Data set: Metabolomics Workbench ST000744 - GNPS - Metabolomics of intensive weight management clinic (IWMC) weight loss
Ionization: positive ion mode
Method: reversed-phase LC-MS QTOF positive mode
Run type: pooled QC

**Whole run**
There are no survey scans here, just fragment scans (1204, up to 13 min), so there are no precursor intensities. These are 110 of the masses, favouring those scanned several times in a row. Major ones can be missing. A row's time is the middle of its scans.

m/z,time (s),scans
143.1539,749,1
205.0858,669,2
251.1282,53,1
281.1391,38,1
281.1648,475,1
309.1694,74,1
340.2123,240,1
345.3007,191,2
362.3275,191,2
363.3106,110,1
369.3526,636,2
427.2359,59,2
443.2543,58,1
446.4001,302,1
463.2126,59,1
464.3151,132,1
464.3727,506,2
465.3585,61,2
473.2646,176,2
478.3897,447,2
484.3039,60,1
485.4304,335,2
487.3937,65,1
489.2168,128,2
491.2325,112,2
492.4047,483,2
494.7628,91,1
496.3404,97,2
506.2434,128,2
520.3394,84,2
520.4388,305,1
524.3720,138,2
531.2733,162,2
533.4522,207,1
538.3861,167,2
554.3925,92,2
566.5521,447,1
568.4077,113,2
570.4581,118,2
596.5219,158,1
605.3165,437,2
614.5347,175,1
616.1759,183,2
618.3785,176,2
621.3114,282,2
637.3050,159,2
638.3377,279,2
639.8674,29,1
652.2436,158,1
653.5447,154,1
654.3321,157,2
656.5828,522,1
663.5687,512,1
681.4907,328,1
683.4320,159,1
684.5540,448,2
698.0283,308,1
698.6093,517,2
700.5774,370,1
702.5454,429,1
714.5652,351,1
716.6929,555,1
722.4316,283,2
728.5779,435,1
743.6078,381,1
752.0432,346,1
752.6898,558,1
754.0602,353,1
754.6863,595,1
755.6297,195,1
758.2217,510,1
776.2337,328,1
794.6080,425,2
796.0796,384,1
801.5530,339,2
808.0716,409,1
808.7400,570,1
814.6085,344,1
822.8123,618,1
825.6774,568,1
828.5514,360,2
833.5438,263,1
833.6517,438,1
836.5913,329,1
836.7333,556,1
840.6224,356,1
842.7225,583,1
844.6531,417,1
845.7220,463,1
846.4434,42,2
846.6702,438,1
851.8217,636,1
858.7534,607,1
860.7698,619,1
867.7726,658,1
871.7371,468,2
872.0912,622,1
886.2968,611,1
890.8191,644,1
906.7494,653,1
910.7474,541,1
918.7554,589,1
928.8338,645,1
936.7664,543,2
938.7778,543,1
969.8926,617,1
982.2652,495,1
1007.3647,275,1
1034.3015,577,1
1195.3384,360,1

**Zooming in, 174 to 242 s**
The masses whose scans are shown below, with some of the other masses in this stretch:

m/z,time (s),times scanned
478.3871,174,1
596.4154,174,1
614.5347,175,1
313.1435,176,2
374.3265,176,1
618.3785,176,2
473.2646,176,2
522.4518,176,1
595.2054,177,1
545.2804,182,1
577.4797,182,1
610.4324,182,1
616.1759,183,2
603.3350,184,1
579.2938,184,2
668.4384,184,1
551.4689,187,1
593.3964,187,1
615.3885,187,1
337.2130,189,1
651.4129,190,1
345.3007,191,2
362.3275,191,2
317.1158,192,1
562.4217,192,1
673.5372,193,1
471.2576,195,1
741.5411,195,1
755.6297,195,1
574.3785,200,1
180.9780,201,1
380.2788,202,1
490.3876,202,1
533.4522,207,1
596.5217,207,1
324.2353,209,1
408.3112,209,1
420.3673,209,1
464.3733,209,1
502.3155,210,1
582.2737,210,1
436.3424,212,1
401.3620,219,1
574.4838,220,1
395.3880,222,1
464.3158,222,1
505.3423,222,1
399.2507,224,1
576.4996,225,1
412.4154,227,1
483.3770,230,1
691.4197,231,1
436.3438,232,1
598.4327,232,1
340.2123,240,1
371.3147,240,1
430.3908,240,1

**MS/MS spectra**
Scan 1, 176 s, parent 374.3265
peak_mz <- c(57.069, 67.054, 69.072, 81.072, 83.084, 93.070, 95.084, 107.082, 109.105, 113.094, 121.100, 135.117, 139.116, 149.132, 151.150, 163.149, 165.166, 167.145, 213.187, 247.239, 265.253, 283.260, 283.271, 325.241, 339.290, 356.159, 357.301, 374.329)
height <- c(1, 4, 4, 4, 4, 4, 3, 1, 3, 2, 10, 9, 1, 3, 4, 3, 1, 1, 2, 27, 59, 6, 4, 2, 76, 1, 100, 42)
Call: Ion formula C21H44NO4+; adduct and structure open. This ion alone may not settle the call.

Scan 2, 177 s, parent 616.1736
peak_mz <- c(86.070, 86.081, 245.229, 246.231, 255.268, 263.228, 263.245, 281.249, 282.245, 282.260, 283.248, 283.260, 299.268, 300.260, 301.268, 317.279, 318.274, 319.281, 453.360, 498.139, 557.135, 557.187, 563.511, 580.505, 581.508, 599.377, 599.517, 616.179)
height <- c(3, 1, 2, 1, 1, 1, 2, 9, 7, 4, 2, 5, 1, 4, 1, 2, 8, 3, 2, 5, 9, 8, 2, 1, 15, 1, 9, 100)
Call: By mass alone: 86.070 C3H8N3+.

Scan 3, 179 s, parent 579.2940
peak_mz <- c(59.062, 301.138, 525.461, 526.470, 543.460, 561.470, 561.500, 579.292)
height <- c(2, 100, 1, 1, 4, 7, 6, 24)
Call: Ion formula probably C32H44NaO8+. This scan alone may not settle the call.

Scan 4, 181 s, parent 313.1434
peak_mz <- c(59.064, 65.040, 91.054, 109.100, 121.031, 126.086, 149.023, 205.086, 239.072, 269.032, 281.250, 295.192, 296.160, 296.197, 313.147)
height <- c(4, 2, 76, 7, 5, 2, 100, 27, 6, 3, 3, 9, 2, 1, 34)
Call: Likely Benzyl butyl phthalate, CCCCOC(=O)c1ccccc1C(=O)OCc1ccccc1 or a close isomer (C19H20O4, [M+H]+).
Candidates for C19H20O4 [M+H]+, with the chance of each:
- Benzyl butyl phthalate, CCCCOC(=O)c1ccccc1C(=O)OCc1ccccc1 (0.45)
- not listed (0.55)

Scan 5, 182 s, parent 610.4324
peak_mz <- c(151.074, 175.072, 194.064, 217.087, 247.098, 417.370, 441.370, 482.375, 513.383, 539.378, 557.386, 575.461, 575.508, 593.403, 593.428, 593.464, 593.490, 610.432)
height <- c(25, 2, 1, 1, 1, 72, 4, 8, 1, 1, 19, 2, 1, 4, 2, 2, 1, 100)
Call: Likely formula C34H56O8 ([M+NH4]+, ion C34H60NO8+). Likely class: Prenol lipids.
Candidates for C34H56O8 [M+NH4]+, with the chance of each:
- Cc1c(OC2OC(C(=O)O)C(O)C(O)C2O)cc2c(c1C)OC(C)(CCCC(C)CCCC(C)CCCC(C)C)CC2 (in silico) (0.19)
- not listed (0.81)

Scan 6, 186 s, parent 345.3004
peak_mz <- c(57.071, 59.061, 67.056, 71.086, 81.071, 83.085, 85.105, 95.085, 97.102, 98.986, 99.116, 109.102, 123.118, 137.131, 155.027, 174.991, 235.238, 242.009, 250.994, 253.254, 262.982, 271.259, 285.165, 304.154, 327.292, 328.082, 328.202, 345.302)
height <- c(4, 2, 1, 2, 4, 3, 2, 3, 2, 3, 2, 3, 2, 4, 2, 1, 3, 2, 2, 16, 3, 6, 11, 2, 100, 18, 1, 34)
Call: Ion formula probably C20H41O4+. This scan alone may not settle the call.

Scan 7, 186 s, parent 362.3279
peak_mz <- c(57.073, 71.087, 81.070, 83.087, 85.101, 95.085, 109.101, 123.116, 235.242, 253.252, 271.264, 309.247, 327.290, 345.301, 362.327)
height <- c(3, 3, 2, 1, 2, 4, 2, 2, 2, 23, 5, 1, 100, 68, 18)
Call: Mass differences fit NH3 to 345.301, H2O + NH3 to 327.290. Likely the lipid MG 17:0 (C20H40O4, [M+NH4]+).

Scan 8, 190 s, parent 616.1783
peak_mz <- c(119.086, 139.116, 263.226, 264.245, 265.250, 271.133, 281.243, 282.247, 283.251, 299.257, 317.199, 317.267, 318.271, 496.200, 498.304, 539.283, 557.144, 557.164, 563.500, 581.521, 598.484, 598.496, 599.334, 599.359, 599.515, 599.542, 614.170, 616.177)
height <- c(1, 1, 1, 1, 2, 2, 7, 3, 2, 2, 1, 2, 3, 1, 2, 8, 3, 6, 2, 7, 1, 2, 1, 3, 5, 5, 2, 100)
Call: By mass alone: 119.086 C9H11+.

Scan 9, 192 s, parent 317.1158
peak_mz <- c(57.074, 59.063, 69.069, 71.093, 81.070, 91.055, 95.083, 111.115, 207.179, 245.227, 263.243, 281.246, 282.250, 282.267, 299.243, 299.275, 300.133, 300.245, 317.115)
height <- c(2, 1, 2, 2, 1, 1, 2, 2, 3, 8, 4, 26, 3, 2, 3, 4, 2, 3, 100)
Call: Ion formula probably C16H22KO4+. This ion alone may not settle the call.

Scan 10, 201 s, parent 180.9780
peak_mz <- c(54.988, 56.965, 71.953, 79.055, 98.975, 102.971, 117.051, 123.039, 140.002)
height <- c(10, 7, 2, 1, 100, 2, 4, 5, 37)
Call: Reads as inorganic or metal-containing ion.

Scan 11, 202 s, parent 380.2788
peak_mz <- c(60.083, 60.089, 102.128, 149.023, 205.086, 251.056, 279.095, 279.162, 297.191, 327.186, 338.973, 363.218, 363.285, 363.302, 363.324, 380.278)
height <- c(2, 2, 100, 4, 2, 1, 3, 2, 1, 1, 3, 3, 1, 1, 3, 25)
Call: By mass alone: 102.128 C6H16N+. Ranked ion formulas (unconfirmed): C22H38NO4+, score 0.60. The first would be C22H37NO4 as [M+H]+.

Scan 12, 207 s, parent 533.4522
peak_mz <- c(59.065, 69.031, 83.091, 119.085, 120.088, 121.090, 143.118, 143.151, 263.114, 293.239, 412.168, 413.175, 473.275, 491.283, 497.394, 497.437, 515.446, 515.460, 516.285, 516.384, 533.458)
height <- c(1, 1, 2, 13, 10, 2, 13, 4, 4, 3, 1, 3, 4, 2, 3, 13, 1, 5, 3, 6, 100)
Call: By mass alone: 143.118 C7H15N2O+, 119.085 C9H11+.

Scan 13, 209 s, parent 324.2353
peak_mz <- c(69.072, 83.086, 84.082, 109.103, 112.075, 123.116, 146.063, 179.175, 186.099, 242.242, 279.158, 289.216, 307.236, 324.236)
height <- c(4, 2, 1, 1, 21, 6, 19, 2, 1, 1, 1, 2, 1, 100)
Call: Ion formula probably C19H34NOS+.

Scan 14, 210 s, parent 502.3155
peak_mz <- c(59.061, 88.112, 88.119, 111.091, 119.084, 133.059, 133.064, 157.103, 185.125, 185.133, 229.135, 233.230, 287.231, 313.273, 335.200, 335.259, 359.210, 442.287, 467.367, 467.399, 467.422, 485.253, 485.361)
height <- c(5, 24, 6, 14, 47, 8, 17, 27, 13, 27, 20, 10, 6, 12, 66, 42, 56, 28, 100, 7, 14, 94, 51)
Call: By mass alone: 111.091 C6H11N2+, 88.112 C5H14N+, 59.061 C2H7N2+.

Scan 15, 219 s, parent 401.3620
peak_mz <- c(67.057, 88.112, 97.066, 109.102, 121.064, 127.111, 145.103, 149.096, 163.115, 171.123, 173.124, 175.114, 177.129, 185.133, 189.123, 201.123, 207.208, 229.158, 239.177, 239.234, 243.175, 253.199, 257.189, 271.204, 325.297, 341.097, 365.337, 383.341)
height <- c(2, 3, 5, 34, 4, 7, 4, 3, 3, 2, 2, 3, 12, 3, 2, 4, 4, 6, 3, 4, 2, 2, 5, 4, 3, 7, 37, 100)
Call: Ion formula probably C24H49O4+. This scan alone may not settle the call.

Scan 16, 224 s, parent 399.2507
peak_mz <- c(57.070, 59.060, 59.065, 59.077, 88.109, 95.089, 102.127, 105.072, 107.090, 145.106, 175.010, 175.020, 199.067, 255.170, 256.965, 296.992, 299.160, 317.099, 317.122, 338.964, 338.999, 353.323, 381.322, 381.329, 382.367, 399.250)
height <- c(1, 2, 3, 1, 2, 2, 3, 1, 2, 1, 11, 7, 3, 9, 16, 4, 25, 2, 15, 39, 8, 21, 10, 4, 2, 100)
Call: Ion formula probably C18H40O7P+.

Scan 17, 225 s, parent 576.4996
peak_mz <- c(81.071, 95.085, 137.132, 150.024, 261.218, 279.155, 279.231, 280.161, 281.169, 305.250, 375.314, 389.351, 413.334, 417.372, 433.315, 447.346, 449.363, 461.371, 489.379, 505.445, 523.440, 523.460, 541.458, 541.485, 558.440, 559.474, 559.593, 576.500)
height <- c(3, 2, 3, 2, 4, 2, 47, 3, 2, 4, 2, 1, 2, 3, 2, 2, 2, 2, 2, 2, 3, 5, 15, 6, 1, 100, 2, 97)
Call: Likely formula C36H62O4 ([M+NH4]+, ion C36H66NO4+).

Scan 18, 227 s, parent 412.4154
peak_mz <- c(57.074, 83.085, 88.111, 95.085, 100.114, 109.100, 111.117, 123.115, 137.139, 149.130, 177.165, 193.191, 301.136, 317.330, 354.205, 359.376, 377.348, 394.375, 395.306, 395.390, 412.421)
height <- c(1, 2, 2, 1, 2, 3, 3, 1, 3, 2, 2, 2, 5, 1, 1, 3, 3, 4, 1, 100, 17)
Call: Ion formula probably C26H54NO2+. This ion alone may not settle the call.

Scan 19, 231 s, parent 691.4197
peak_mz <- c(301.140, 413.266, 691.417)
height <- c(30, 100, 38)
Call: Ion formula probably C40H60NaO8+. This scan alone may not settle the call.

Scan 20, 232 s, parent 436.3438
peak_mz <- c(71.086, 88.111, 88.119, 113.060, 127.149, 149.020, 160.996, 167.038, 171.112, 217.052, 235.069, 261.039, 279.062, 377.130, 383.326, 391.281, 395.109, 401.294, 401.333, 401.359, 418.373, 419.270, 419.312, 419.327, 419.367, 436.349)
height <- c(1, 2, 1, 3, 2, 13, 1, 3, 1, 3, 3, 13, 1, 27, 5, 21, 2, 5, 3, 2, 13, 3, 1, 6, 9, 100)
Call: By mass alone: 113.060 C6H9O2+, 71.086 C5H11+.

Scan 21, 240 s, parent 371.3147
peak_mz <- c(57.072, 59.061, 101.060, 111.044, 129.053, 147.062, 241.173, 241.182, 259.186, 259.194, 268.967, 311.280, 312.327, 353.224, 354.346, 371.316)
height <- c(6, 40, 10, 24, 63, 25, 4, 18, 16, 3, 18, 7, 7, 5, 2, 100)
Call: Ion formula C22H43O4+; adduct and structure open. This scan alone may not settle the call.

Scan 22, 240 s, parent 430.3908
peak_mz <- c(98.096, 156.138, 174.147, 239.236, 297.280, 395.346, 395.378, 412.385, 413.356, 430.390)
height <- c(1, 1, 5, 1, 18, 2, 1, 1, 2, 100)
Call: Ion formula probably C25H52NO4+. This scan alone may not settle the call.

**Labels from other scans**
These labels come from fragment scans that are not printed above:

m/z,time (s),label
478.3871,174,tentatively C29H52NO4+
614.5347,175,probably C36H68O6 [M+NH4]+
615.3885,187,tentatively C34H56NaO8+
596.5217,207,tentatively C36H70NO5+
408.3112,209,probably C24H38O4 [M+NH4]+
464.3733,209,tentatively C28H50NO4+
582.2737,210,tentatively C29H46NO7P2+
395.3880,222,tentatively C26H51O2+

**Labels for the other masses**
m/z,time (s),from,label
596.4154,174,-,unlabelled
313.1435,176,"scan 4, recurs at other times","likely Benzyl butyl phthalate or an isomer, C19H20O4 [M+H]+, usually a lab contaminant (perhaps background, or a peak's tail)"
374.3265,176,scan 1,probably C21H44NO4+
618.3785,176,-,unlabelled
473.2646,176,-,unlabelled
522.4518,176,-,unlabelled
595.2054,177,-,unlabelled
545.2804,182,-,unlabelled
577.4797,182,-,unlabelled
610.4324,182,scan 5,probably C34H56O8 [M+NH4]+
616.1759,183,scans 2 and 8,unlabelled
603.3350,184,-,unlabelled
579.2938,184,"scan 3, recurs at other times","tentatively C32H44NaO8+ (perhaps background, or a peak's tail)"
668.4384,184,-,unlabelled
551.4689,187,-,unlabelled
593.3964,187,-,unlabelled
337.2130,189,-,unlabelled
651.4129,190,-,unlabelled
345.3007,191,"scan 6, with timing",probably [M+H]+ of the molecule that gives 362.3275 (likely MG 17:0)
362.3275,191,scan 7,"likely MG 17:0, C20H40O4 [M+NH4]+"
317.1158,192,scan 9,tentatively C16H22KO4+
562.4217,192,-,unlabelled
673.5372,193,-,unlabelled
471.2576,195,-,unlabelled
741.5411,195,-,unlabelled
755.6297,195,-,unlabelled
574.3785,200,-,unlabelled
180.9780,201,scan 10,probably an inorganic or metal-containing ion
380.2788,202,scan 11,unlabelled
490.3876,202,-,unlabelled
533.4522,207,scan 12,unlabelled
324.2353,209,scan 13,tentatively C19H34NOS+
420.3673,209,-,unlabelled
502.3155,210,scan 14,unlabelled
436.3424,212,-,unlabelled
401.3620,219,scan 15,tentatively C24H49O4+
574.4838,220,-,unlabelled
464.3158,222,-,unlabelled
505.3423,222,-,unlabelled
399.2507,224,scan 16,tentatively C18H40O7P+
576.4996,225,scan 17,probably C36H62O4 [M+NH4]+
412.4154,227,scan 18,tentatively C26H54NO2+
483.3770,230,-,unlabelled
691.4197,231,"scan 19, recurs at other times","tentatively C40H60NaO8+ (perhaps background, or a peak's tail)"
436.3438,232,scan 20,unlabelled
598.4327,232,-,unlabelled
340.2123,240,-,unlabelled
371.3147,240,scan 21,probably C22H43O4+
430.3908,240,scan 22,tentatively C25H52NO4+

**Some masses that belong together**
- At 191 s, 2 masses probably come from one molecule, likely MG 17:0 (C20H40O4): 362.3275 [M+NH4]+ and 345.3007 [M+H]+.